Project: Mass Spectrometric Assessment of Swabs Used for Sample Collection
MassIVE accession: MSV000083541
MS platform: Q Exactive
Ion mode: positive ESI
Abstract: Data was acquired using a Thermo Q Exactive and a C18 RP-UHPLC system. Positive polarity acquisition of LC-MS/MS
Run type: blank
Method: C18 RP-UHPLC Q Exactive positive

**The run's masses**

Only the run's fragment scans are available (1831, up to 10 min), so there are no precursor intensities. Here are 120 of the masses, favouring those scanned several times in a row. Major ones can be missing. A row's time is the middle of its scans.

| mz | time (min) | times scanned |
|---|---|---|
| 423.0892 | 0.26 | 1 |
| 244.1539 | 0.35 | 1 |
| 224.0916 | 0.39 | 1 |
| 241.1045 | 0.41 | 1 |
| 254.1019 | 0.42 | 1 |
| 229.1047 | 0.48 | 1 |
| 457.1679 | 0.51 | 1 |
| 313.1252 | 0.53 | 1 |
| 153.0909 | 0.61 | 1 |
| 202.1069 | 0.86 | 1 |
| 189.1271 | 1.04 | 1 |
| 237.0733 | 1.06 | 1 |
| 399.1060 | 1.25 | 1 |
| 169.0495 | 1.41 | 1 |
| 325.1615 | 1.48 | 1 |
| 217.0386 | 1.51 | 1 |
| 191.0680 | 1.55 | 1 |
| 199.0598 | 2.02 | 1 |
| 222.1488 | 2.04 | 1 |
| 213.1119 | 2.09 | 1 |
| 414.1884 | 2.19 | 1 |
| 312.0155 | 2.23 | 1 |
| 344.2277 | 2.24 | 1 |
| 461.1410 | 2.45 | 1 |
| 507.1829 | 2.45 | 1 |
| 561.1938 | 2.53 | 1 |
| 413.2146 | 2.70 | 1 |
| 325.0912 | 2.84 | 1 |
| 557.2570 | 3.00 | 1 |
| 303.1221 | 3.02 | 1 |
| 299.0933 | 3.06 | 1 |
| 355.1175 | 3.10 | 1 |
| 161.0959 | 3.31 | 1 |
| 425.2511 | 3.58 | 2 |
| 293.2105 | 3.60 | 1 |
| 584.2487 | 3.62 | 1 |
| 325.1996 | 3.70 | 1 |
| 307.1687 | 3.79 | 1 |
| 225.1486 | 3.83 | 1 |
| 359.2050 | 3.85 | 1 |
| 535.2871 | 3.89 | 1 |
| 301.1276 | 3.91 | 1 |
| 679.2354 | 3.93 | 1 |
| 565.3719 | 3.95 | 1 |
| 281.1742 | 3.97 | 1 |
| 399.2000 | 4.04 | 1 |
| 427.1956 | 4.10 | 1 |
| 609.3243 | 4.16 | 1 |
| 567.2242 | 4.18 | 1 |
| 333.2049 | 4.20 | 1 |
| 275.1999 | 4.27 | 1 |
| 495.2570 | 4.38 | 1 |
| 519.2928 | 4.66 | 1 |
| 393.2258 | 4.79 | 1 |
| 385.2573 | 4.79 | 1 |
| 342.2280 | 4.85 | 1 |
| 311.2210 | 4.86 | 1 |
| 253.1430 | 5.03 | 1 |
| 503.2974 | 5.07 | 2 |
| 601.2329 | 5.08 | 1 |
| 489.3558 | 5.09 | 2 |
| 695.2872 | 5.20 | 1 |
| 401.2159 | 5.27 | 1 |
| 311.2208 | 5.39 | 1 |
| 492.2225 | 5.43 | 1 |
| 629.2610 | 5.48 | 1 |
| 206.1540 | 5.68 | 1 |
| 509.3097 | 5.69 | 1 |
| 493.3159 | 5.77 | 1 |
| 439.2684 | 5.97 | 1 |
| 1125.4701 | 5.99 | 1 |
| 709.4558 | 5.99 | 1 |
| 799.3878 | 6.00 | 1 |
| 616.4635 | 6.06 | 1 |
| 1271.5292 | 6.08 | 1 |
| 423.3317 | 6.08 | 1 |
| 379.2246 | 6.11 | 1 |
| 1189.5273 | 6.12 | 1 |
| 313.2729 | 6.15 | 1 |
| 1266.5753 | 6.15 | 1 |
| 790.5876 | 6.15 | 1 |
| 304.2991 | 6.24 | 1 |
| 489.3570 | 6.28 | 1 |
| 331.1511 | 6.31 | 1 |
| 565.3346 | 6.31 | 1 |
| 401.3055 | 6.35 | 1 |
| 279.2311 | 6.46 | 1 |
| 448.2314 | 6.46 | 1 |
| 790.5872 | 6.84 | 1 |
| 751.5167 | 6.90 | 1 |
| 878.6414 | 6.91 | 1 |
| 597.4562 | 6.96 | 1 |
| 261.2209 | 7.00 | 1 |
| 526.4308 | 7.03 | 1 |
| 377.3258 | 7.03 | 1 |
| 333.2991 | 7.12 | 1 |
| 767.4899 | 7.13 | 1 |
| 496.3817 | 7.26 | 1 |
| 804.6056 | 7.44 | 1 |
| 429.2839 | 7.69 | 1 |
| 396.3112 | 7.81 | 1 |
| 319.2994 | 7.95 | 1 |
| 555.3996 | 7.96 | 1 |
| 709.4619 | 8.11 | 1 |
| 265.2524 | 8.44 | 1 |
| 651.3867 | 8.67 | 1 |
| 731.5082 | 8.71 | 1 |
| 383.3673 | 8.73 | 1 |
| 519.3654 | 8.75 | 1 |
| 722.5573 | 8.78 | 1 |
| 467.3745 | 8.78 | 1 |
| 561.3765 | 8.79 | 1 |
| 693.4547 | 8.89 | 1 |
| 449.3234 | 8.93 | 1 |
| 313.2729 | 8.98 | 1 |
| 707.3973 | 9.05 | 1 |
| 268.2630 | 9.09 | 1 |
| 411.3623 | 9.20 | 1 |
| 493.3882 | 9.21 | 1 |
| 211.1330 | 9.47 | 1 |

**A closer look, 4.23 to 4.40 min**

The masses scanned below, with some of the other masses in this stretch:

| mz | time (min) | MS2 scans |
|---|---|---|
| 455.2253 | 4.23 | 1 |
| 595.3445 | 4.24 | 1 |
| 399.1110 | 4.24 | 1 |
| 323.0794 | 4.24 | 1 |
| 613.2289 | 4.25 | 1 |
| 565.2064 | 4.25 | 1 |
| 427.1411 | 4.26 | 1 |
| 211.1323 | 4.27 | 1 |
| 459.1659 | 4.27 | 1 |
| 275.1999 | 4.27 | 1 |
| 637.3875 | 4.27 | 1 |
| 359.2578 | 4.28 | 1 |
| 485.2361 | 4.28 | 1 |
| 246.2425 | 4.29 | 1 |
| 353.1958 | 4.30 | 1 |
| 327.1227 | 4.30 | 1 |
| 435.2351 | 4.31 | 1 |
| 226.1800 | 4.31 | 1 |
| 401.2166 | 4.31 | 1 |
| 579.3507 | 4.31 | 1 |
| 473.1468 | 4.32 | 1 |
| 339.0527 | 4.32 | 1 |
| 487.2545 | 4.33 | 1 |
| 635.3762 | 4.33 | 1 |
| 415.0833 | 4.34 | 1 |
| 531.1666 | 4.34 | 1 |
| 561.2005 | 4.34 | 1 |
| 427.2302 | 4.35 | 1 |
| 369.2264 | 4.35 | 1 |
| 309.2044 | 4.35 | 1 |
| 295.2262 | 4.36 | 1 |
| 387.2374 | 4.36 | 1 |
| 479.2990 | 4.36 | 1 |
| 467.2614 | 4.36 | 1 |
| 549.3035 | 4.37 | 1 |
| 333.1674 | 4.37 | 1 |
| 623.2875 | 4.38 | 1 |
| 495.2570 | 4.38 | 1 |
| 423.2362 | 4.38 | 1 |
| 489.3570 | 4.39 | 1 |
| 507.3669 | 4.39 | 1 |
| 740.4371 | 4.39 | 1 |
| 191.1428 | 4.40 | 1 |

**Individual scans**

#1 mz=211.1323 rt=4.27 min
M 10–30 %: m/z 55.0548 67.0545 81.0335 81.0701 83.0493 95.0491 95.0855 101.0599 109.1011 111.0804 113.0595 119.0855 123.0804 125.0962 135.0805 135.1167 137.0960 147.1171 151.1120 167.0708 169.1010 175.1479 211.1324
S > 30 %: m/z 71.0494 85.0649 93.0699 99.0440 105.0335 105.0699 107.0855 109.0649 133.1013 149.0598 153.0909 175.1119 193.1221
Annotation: The ion is C12H19O3+. Confidence 1.00.
Fragment ions:
  55.0548 C4H7+ (C8H12O3 lost)
  67.0545 C5H7+ (C7H12O3 lost)
  71.0494 C4H7O+ (C8H12O2 lost)
  81.0335 C5H5O+ (C7H14O2 lost)
  81.0701 C6H9+ (C6H10O3 lost)
  83.0493 C5H7O+ (C7H12O2 lost)
  85.0649 C5H9O+ (C7H10O2 lost)
  93.0699 C7H9+ (C5H10O3 lost)
  95.0491 C6H7O+ (C6H12O2 lost)
  95.0855 C7H11+ (C5H8O3 lost)
  99.0440 C5H7O2+ (C7H12O lost)
  101.0599 C5H9O2+ (C7H10O lost)
  105.0335 C7H5O+
  105.0699 C8H9+ (C4H10O3 lost)
  107.0855 C8H11+ (C4H8O3 lost)
  109.0649 C7H9O+ (C5H10O2 lost)
  109.1011 C8H13+ (C4H6O3 lost)
  111.0804 C7H11O+ (C5H8O2 lost)
  113.0595 C6H9O2+ (C6H10O lost)
  119.0855 C9H11+ (C3H8O3 lost)
  135.0805 C9H11O+ (C3H8O2 lost)
  135.1167 C10H15+ (C2H4O3 lost)
  137.0960 C9H13O+ (C3H6O2 lost)
  147.1171 C11H15+ (CH2O2 + H2O lost)
  149.0598 C9H9O2+
  151.1120 C10H15O+ (C2H4O2 lost)
  153.0909 C9H13O2+ (C3H6O lost)
  167.0708 C9H11O3+ (C3H8 lost)
  175.1119 C12H15O+ (2 H2O lost)
  193.1221 C12H17O2+ (H2O lost)
  211.1324 precursor

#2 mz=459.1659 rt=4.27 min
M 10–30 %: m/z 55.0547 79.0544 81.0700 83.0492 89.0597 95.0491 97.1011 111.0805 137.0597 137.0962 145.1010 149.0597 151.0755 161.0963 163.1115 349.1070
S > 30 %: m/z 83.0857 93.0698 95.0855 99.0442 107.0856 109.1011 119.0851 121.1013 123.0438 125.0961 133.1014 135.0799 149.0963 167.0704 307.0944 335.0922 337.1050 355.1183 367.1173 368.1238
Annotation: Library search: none. Formula candidates: C25H23N4O5+ 0.34. By mass alone: 149.0963 C10H13O+, 145.1010 C11H13+, 137.0962 C9H13O+, 119.0851 C9H11+, 111.0805 C7H11O+, 109.1011 C8H13+, 107.0856 C8H11+, 99.0442 C5H7O2+, 97.1011 C7H13+, 95.0855 C7H11+, 95.0491 C6H7O+, 93.0698 C7H9+, 89.0597 C4H9O2+, 83.0857 C6H11+, 83.0492 C5H7O+, 81.0700 C6H9+, 79.0544 C6H7+, 55.0547 C4H7+.

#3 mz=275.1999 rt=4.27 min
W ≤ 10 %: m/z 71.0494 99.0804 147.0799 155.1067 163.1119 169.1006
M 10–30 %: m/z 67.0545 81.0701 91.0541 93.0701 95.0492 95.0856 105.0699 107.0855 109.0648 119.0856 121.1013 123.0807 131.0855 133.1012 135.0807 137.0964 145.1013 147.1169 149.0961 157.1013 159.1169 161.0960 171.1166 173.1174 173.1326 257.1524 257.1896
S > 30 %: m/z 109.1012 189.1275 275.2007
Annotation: The ion is C18H27O2+. Confidence 1.00.
Fragment ions:
  67.0545 C5H7+
  71.0494 C4H7O+
  81.0701 C6H9+ (C12H18O2 lost)
  91.0541 C7H7+ (C11H20O2 lost)
  93.0701 C7H9+ (C11H18O2 lost)
  95.0492 C6H7O+ (C12H20O lost)
  95.0856 C7H11+ (C11H16O2 lost)
  99.0804 C6H11O+ (C12H16O lost)
  105.0699 C8H9+ (C10H18O2 lost)
  107.0855 C8H11+ (C10H16O2 lost)
  109.0648 C7H9O+ (C11H18O lost)
  109.1012 C8H13+ (C10H14O2 lost)
  119.0856 C9H11+ (C9H16O2 lost)
  131.0855 C10H11+ (C8H16O2 lost)
  135.0807 C9H11O+ (C9H16O lost)
  137.0964 C9H13O+ (C9H14O lost)
  145.1013 C11H13+ (C7H14O2 lost)
  147.0799 C10H11O+ (C8H16O lost)
  147.1169 C11H15+ (C7H12O2 lost)
  149.0961 C10H13O+ (C8H14O lost)
  155.1067 C9H15O2+ (C9H12 lost)
  157.1013 C12H13+ (C6H14O2 lost)
  159.1169 C12H15+ (C6H12O2 lost)
  161.0960 C11H13O+ (C7H14O lost)
  163.1119 C11H15O+ (C7H12O lost)
  171.1166 C13H15+ (C5H12O2 lost)
  173.1326 C13H17+ (C5H10O2 lost)
  189.1275 C13H17O+ (C5H10O lost)
  257.1896 C18H25O+ (H2O lost)
  275.2007 precursor

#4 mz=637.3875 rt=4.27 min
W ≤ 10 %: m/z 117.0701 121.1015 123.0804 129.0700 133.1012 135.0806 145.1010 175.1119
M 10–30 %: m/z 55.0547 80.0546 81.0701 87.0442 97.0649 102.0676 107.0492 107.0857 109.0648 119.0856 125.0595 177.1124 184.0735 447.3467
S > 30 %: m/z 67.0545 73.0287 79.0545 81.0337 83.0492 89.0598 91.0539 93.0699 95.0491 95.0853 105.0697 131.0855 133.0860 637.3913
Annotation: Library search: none. No confident formula. By mass alone: 145.1010 C11H13+, 135.0806 C9H11O+, 131.0855 C10H11+, 129.0700 C10H9+, 125.0595 C7H9O2+, 119.0856 C9H11+, 117.0701 C9H9+, 109.0648 C7H9O+, 107.0857 C8H11+, 107.0492 C7H7O+, 105.0697 C8H9+, 97.0649 C6H9O+, 95.0853 C7H11+, 95.0491 C6H7O+, 93.0699 C7H9+, 91.0539 C7H7+, 89.0598 C4H9O2+, 87.0442 C4H7O2+, 83.0492 C5H7O+, 81.0701 C6H9+, 81.0337 C5H5O+, 79.0545 C6H7+, 73.0287 C3H5O2+, 67.0545 C5H7+, 55.0547 C4H7+.

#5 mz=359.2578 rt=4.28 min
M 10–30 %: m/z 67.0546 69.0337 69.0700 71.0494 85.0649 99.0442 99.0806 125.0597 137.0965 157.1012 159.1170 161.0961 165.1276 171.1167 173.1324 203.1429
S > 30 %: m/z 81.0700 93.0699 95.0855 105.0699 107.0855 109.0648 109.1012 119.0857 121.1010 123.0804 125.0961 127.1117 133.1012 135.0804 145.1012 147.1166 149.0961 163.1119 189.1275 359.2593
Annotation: Tentative composition C23H35O3+. Confidence 0.78.
Fragment ions:
  67.0546 C5H7+
  69.0337 C4H5O+
  69.0700 C5H9+
  71.0494 C4H7O+
  81.0700 C6H9+
  85.0649 C5H9O+
  93.0699 C7H9+
  95.0855 C7H11+
  99.0442 C5H7O2+
  99.0806 C6H11O+
  105.0699 C8H9+
  107.0855 C8H11+
  109.0648 C7H9O+
  109.1012 C8H13+
  119.0857 C9H11+
  125.0597 C7H9O2+
  127.1117 C8H15O+
  135.0804 C9H11O+
  137.0965 C9H13O+
  145.1012 C11H13+
  147.1166 C11H15+
  149.0961 C10H13O+
  157.1012 C12H13+
  159.1170 C12H15+
  161.0961 C11H13O+ (C12H22O2 lost)
  163.1119 C11H15O+ (C12H20O2 lost)
  165.1276 C11H17O+ (C12H18O2 lost)
  171.1167 C13H15+ (C10H20O3 lost)
  173.1324 C13H17+ (C10H18O3 lost)
  189.1275 C13H17O+ (C10H18O2 lost)
  203.1429 C14H19O+ (C9H16O2 lost)
  359.2593 precursor

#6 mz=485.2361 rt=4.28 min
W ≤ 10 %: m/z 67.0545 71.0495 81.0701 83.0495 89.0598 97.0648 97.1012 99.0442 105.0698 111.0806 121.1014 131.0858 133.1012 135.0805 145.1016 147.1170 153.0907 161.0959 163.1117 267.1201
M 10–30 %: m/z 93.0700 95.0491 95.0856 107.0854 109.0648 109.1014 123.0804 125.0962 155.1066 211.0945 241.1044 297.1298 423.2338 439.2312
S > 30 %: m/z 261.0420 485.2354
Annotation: Tentative composition C22H38NaO10+. Another ion of the same compound would help confirm this. Confidence 0.53.
Fragment ions:
  67.0545 C5H7+
  71.0495 C4H7O+
  81.0701 C6H9+
  83.0495 C5H7O+
  89.0598 C4H9O2+
  93.0700 C7H9+
  95.0491 C6H7O+
  95.0856 C7H11+
  97.0648 C6H9O+
  97.1012 C7H13+
  99.0442 C5H7O2+
  105.0698 C8H9+
  107.0854 C8H11+
  109.0648 C7H9O+
  109.1014 C8H13+
  111.0806 C7H11O+
  131.0858 C10H11+
  135.0805 C9H11O+
  145.1016 C11H13+
  147.1170 C11H15+
  153.0907 C9H13O2+
  155.1066 C9H15O2+
  161.0959 C11H13O+
  163.1117 C11H15O+
  211.0945 C9H16NaO4+
  241.1044 C10H18NaO5+
  267.1201 C12H20NaO5+
  297.1298 C13H22NaO6+ (C9H16O4 lost)
  423.2338 C21H36NaO7+ (CH2O3 lost)
  439.2312 C21H36NaO8+ (CH2O2 lost)
  485.2354 precursor

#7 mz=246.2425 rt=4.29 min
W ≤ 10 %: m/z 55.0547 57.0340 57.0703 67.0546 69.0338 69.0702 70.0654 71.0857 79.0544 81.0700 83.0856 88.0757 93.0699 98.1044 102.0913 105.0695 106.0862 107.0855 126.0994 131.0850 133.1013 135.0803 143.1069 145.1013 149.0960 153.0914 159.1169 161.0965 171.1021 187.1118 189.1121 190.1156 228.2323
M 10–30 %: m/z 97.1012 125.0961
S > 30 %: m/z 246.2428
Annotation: The ion is C14H32NO2+. Confidence 0.99.
Fragment ions:
  55.0547 C4H7+
  57.0340 C3H5O+
  57.0703 C4H9+ (C10H23NO2 lost)
  67.0546 C5H7+
  69.0338 C4H5O+
  69.0702 C5H9+
  71.0857 C5H11+ (C9H21NO2 lost)
  79.0544 C6H7+
  81.0700 C6H9+
  83.0856 C6H11+
  93.0699 C7H9+
  97.1012 C7H13+
  107.0855 C8H11+
  228.2323 C14H30NO+ (H2O lost)
  246.2428 precursor

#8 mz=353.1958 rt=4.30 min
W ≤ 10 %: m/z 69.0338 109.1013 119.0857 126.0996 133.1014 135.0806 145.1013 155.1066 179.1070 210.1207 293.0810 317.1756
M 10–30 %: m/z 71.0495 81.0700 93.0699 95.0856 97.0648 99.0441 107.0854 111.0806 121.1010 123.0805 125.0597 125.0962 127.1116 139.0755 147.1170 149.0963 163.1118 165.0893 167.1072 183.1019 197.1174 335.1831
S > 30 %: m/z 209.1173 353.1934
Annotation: The ion is C19H29O6+. Confidence 0.98.
Fragment ions:
  69.0338 C4H5O+
  71.0495 C4H7O+
  81.0700 C6H9+
  93.0699 C7H9+
  95.0856 C7H11+
  97.0648 C6H9O+
  99.0441 C5H7O2+
  107.0854 C8H11+
  109.1013 C8H13+
  111.0806 C7H11O+
  119.0857 C9H11+
  125.0597 C7H9O2+
  127.1116 C8H15O+
  135.0806 C9H11O+
  139.0755 C8H11O2+
  145.1013 C11H13+
  147.1170 C11H15+
  149.0963 C10H13O+
  155.1066 C9H15O2+ (C10H14O4 lost)
  163.1118 C11H15O+ (C8H14O5 lost)
  167.1072 C10H15O2+ (C9H14O4 lost)
  179.1070 C11H15O2+ (C8H14O4 lost)
  183.1019 C10H15O3+ (C9H14O3 lost)
  197.1174 C11H17O3+ (C8H12O3 lost)
  209.1173 C12H17O3+ (C7H12O3 lost)
  317.1756 C19H25O4+ (2 H2O lost)
  353.1934 precursor

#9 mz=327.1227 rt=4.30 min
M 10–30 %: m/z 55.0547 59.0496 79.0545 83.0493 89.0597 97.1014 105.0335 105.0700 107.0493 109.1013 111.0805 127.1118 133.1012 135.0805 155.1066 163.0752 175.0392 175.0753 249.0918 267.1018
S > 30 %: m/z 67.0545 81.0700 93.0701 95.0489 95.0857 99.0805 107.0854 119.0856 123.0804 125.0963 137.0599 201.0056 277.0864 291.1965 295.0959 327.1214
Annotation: The ion is C19H19O5+. Confidence 0.99.
Fragment ions:
  55.0547 C4H7+
  59.0496 C3H7O+
  67.0545 C5H7+
  79.0545 C6H7+
  81.0700 C6H9+
  83.0493 C5H7O+
  93.0701 C7H9+
  95.0489 C6H7O+
  95.0857 C7H11+
  97.1014 C7H13+
  99.0805 C6H11O+
  105.0335 C7H5O+
  105.0700 C8H9+
  107.0493 C7H7O+
  107.0854 C8H11+
  109.1013 C8H13+
  111.0805 C7H11O+
  119.0856 C9H11+
  135.0805 C9H11O+ (C10H8O4 lost)
  137.0599 C8H9O2+ (C11H10O3 lost)
  163.0752 C10H11O2+ (C9H8O3 lost)
  175.0392 C10H7O3+ (C9H12O2 lost)
  175.0753 C11H11O2+ (C8H8O3 lost)
  249.0918 C17H13O2+ (C2H6O3 lost)
  267.1018 C17H15O3+ (C2H4O2 lost)
  277.0864 C18H13O3+
  295.0959 C18H15O4+ (CH4O lost)
  327.1214 precursor

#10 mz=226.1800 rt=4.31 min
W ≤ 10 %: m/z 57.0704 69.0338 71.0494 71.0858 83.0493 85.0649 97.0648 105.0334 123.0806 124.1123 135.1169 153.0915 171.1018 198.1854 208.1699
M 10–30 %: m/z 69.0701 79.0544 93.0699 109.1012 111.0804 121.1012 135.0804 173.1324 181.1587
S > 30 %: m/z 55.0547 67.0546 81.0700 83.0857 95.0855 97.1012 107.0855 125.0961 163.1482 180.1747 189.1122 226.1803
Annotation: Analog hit: FA 13:1;O2 | [M+H-H2O]+ | delta -0.9840 | +HN -O. That gives C13H24NO2+. Most simply O replaced by NH (such as acid to amide), position undetermined. Treat the relationship as a lead only.
Fragment ions:
  55.0547 C4H7+ (C9H17NO2 lost)
  57.0704 C4H9+ (C9H15NO2 lost)
  67.0546 C5H7+ (C8H17NO2 lost)
  69.0701 C5H9+ (C8H15NO2 lost)
  71.0494 C4H7O+ (C9H17NO lost)
  71.0858 C5H11+ (C8H13NO2 lost)
  79.0544 C6H7+ (C7H17NO2 lost)
  81.0700 C6H9+ (C7H15NO2 lost)
  83.0493 C5H7O+ (C8H17NO lost)
  83.0857 C6H11+ (C7H13NO2 lost)
  85.0649 C5H9O+ (C8H15NO lost)
  93.0699 C7H9+ (C6H15NO2 lost)
  95.0855 C7H11+ (C6H13NO2 lost)
  97.0648 C6H9O+ (C7H15NO lost)
  97.1012 C7H13+ (C6H11NO2 lost)
  107.0855 C8H11+ (C5H13NO2 lost)
  109.1012 C8H13+ (C5H11NO2 lost)
  111.0804 C7H11O+ (C6H13NO lost)
  124.1123 C8H14N+ (C5H10O2 lost)
  135.1169 C10H15+ (C3H9NO2 lost)
  163.1482 C12H19+ (CH5NO2 lost)
  180.1747 C12H22N+ (CH2O2 lost)
  181.1587 C12H21O+ (CH3NO lost)
  226.1803 precursor

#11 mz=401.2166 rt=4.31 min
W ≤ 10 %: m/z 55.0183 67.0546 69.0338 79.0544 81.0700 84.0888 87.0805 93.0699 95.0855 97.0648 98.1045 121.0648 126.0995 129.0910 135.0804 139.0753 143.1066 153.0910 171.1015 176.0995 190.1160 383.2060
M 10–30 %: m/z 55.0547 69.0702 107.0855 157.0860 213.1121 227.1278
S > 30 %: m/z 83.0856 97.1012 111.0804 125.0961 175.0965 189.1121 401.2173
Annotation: Tentative composition C20H33O8+. Confidence 0.70.
Fragment ions:
  55.0547 C4H7+
  67.0546 C5H7+
  69.0338 C4H5O+
  69.0702 C5H9+
  79.0544 C6H7+
  81.0700 C6H9+
  83.0856 C6H11+
  93.0699 C7H9+
  97.1012 C7H13+
  107.0855 C8H11+
  111.0804 C7H11O+
  129.0910 C7H13O2+
  135.0804 C9H11O+
  139.0753 C8H11O2+
  153.0910 C9H13O2+
  157.0860 C8H13O3+
  171.1015 C9H15O3+
  175.0965 C8H15O4+
  189.1121 C9H17O4+
  213.1121 C11H17O4+ (C9H16O4 lost)
  227.1278 C12H19O4+ (C8H14O4 lost)
  383.2060 C20H31O7+ (H2O lost)
  401.2173 precursor

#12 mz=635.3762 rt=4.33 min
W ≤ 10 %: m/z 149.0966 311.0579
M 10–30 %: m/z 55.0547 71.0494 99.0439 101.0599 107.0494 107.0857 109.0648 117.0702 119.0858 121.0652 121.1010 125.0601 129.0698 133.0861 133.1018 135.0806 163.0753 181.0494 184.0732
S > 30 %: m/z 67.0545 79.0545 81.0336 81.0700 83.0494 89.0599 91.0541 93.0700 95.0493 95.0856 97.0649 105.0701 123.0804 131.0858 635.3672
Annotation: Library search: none. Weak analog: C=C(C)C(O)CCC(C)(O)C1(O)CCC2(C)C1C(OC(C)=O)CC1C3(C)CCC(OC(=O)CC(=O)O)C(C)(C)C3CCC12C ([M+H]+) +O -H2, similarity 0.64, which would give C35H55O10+. Formula candidates: C35H55O10+ 0.19. By mass alone: 149.0966 C10H13O+, 135.0806 C9H11O+, 131.0858 C10H11+, 129.0698 C10H9+, 125.0601 C7H9O2+, 121.0652 C8H9O+, 119.0858 C9H11+, 117.0702 C9H9+, 109.0648 C7H9O+, 107.0857 C8H11+, 107.0494 C7H7O+, 105.0701 C8H9+, 101.0599 C5H9O2+, 99.0439 C5H7O2+, 97.0649 C6H9O+, 95.0856 C7H11+, 95.0493 C6H7O+, 93.0700 C7H9+, 91.0541 C7H7+, 89.0599 C4H9O2+, 83.0494 C5H7O+, 81.0700 C6H9+, 81.0336 C5H5O+, 79.0545 C6H7+, 71.0494 C4H7O+, 67.0545 C5H7+, 55.0547 C4H7+.

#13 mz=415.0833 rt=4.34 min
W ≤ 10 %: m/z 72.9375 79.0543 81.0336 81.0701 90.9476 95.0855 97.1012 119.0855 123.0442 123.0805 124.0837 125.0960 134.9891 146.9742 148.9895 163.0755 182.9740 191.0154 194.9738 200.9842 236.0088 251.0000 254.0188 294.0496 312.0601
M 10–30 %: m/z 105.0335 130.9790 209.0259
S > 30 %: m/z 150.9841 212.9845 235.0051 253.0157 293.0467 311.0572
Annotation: Likely iron adduct ion: FeC17H26NO5Cl+. Confidence 0.63.

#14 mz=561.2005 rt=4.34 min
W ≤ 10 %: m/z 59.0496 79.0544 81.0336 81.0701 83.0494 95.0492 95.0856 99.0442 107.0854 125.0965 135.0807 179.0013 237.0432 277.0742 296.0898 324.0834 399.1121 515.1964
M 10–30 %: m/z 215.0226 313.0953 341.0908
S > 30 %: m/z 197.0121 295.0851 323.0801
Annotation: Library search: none. Formula candidates: C26H33N4O8S+ 0.13.

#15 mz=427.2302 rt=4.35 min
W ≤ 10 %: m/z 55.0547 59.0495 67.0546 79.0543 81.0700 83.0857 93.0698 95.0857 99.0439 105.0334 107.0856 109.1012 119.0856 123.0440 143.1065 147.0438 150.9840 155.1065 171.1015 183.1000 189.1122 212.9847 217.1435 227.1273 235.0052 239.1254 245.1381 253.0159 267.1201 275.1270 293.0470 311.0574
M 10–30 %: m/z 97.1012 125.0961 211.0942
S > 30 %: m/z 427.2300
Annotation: Tentative composition C20H36NaO8+.
Fragment ions:
  55.0547 C4H7+
  59.0495 C3H7O+
  67.0546 C5H7+
  79.0543 C6H7+
  81.0700 C6H9+
  83.0857 C6H11+
  93.0698 C7H9+
  95.0857 C7H11+
  97.1012 C7H13+
  99.0439 C5H7O2+
  105.0334 C7H5O+
  107.0856 C8H11+
  109.1012 C8H13+
  119.0856 C9H11+
  123.0440 C7H7O2+
  143.1065 C8H15O2+
  147.0438 C9H7O2+
  155.1065 C9H15O2+
  171.1015 C9H15O3+
  183.1000 C8H16NaO3+
  189.1122 C9H17O4+
  211.0942 C9H16NaO4+
  217.1435 C11H21O4+
  227.1273 C12H19O4+
  239.1254 C11H20NaO4+ (C9H16O4 lost)
  245.1381 C12H21O5+ (C8H15NaO3 lost)
  267.1201 C12H20NaO5+ (C8H16O3 lost)
  427.2300 precursor

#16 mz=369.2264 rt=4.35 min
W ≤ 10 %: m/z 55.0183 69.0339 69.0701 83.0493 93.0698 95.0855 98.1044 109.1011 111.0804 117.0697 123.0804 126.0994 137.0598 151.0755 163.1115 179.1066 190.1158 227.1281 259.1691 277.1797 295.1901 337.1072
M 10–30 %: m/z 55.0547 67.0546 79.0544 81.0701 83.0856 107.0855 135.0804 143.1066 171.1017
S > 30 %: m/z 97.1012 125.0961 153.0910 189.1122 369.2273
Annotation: The ion is C20H33O6+. Confidence 0.98.
Fragment ions:
  55.0547 C4H7+
  67.0546 C5H7+
  69.0339 C4H5O+
  69.0701 C5H9+
  79.0544 C6H7+
  81.0701 C6H9+
  83.0856 C6H11+
  93.0698 C7H9+
  95.0855 C7H11+
  97.1012 C7H13+
  107.0855 C8H11+
  109.1011 C8H13+
  135.0804 C9H11O+
  143.1066 C8H15O2+
  151.0755 C9H11O2+
  153.0910 C9H13O2+
  171.1017 C9H15O3+ (C11H18O3 lost)
  189.1122 C9H17O4+ (C11H16O2 lost)
  227.1281 C12H19O4+ (C8H14O2 lost)
  259.1691 C17H23O2+
  277.1797 C17H25O3+ (C3H8O3 lost)
  295.1901 C17H27O4+ (C3H6O2 lost)
  369.2273 precursor

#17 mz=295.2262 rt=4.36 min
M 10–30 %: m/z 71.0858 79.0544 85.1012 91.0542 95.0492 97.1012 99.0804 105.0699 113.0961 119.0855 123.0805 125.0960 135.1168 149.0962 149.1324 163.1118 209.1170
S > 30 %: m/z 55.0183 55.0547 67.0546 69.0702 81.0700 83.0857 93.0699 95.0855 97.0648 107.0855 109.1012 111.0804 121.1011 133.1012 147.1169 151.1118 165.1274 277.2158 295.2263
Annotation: The ion is C18H31O3+. Confidence 1.00.
Fragment ions:
  55.0183 C3H3O+
  55.0547 C4H7+
  67.0546 C5H7+
  69.0702 C5H9+
  71.0858 C5H11+
  79.0544 C6H7+
  81.0700 C6H9+
  83.0857 C6H11+
  85.1012 C6H13+
  91.0542 C7H7+
  93.0699 C7H9+
  95.0492 C6H7O+
  95.0855 C7H11+
  97.0648 C6H9O+ (C12H22O2 lost)
  97.1012 C7H13+ (C11H18O3 lost)
  99.0804 C6H11O+ (C12H20O2 lost)
  105.0699 C8H9+ (C10H22O3 lost)
  107.0855 C8H11+ (C10H20O3 lost)
  109.1012 C8H13+ (C10H18O3 lost)
  111.0804 C7H11O+ (C11H20O2 lost)
  113.0961 C7H13O+ (C11H18O2 lost)
  119.0855 C9H11+ (C9H20O3 lost)
  135.1168 C10H15+ (C8H16O3 lost)
  147.1169 C11H15+ (C7H16O3 lost)
  149.0962 C10H13O+ (C8H18O2 lost)
  149.1324 C11H17+ (C7H14O3 lost)
  151.1118 C10H15O+ (C8H16O2 lost)
  163.1118 C11H15O+ (C7H16O2 lost)
  165.1274 C11H17O+ (C7H14O2 lost)
  209.1170 C12H17O3+ (C6H14 lost)
  277.2158 C18H29O2+ (H2O lost)
  295.2263 precursor

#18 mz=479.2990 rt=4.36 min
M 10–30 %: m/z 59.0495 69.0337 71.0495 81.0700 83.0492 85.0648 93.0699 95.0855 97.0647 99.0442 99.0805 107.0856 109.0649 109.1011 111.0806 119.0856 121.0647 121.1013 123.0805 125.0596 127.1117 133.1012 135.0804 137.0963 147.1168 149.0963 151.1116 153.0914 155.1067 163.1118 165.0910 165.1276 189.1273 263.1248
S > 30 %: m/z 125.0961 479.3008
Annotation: The ion is C27H43O7+. Confidence 0.93.
Fragment ions:
  59.0495 C3H7O+
  69.0337 C4H5O+
  71.0495 C4H7O+
  81.0700 C6H9+
  83.0492 C5H7O+
  85.0648 C5H9O+
  93.0699 C7H9+
  95.0855 C7H11+
  97.0647 C6H9O+
  99.0442 C5H7O2+
  99.0805 C6H11O+
  107.0856 C8H11+
  109.0649 C7H9O+
  109.1011 C8H13+
  111.0806 C7H11O+
  119.0856 C9H11+
  121.0647 C8H9O+
  125.0596 C7H9O2+
  127.1117 C8H15O+
  135.0804 C9H11O+
  137.0963 C9H13O+
  147.1168 C11H15+
  149.0963 C10H13O+
  151.1116 C10H15O+
  153.0914 C9H13O2+
  155.1067 C9H15O2+
  163.1118 C11H15O+
  165.0910 C10H13O2+
  165.1276 C11H17O+
  189.1273 C13H17O+
  479.3008 precursor

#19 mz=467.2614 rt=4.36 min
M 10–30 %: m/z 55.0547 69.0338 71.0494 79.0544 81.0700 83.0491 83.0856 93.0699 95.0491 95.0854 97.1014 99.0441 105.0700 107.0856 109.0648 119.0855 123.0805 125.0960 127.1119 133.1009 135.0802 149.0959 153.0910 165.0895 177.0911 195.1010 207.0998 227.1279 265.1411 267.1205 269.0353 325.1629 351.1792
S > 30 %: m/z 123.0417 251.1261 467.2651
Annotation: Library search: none. No confident formula. By mass alone: 149.0959 C10H13O+, 127.1119 C8H15O+, 119.0855 C9H11+, 109.0648 C7H9O+, 107.0856 C8H11+, 105.0700 C8H9+, 99.0441 C5H7O2+, 97.1014 C7H13+, 95.0854 C7H11+, 95.0491 C6H7O+, 93.0699 C7H9+, 83.0856 C6H11+, 83.0491 C5H7O+, 81.0700 C6H9+, 79.0544 C6H7+, 71.0494 C4H7O+, 69.0338 C4H5O+, 55.0547 C4H7+.

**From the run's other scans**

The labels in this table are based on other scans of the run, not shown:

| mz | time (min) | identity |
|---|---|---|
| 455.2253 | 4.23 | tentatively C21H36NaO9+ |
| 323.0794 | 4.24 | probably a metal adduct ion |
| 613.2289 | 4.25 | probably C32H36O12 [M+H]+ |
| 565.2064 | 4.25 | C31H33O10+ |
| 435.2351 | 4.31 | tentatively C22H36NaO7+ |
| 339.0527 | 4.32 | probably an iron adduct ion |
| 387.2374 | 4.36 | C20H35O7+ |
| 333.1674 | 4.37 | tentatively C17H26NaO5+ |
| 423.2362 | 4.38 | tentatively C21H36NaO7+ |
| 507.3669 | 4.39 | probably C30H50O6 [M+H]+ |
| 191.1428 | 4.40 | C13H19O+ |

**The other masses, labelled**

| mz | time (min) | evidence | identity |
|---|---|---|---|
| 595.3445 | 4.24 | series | likely an ethoxylated polymer, one of a series 44.026 Da apart in neutral mass |
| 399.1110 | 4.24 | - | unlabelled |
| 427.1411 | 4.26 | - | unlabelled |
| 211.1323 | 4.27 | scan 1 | C12H19O3+ |
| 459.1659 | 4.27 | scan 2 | unlabelled |
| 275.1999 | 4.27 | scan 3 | C18H27O2+ |
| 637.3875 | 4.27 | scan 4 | unlabelled |
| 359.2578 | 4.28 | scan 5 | tentatively C23H35O3+ |
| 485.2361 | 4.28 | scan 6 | tentatively C22H38NaO10+ |
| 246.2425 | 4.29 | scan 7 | C14H32NO2+ |
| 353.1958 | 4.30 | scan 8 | C19H29O6+ |
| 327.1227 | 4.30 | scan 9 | C19H19O5+ |
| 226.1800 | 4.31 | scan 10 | C13H24NO2+ |
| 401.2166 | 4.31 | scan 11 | tentatively C20H33O8+ |
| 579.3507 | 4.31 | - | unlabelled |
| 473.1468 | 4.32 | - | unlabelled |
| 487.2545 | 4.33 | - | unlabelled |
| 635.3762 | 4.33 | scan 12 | unlabelled |
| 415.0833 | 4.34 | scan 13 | probably an iron adduct ion |
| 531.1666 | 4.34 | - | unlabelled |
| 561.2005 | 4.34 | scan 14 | unlabelled |
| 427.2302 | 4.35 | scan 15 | tentatively C20H36NaO8+ |
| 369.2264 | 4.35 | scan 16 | C20H33O6+ |
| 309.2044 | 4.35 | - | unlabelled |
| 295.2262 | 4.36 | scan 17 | C18H31O3+ |
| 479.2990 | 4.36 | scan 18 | C27H43O7+ |
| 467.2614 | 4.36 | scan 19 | unlabelled |
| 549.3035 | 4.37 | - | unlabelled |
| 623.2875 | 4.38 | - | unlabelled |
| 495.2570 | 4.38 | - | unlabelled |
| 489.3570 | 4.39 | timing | probably [M+H-H2O]+ of the molecule that gives 507.3669 (C30H50O6) |
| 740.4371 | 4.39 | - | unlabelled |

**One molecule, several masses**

- At 4.39 min, 2 masses probably come from one molecule, C30H50O6: 507.3669 [M+H]+ and 489.3570 [M+H-H2O]+.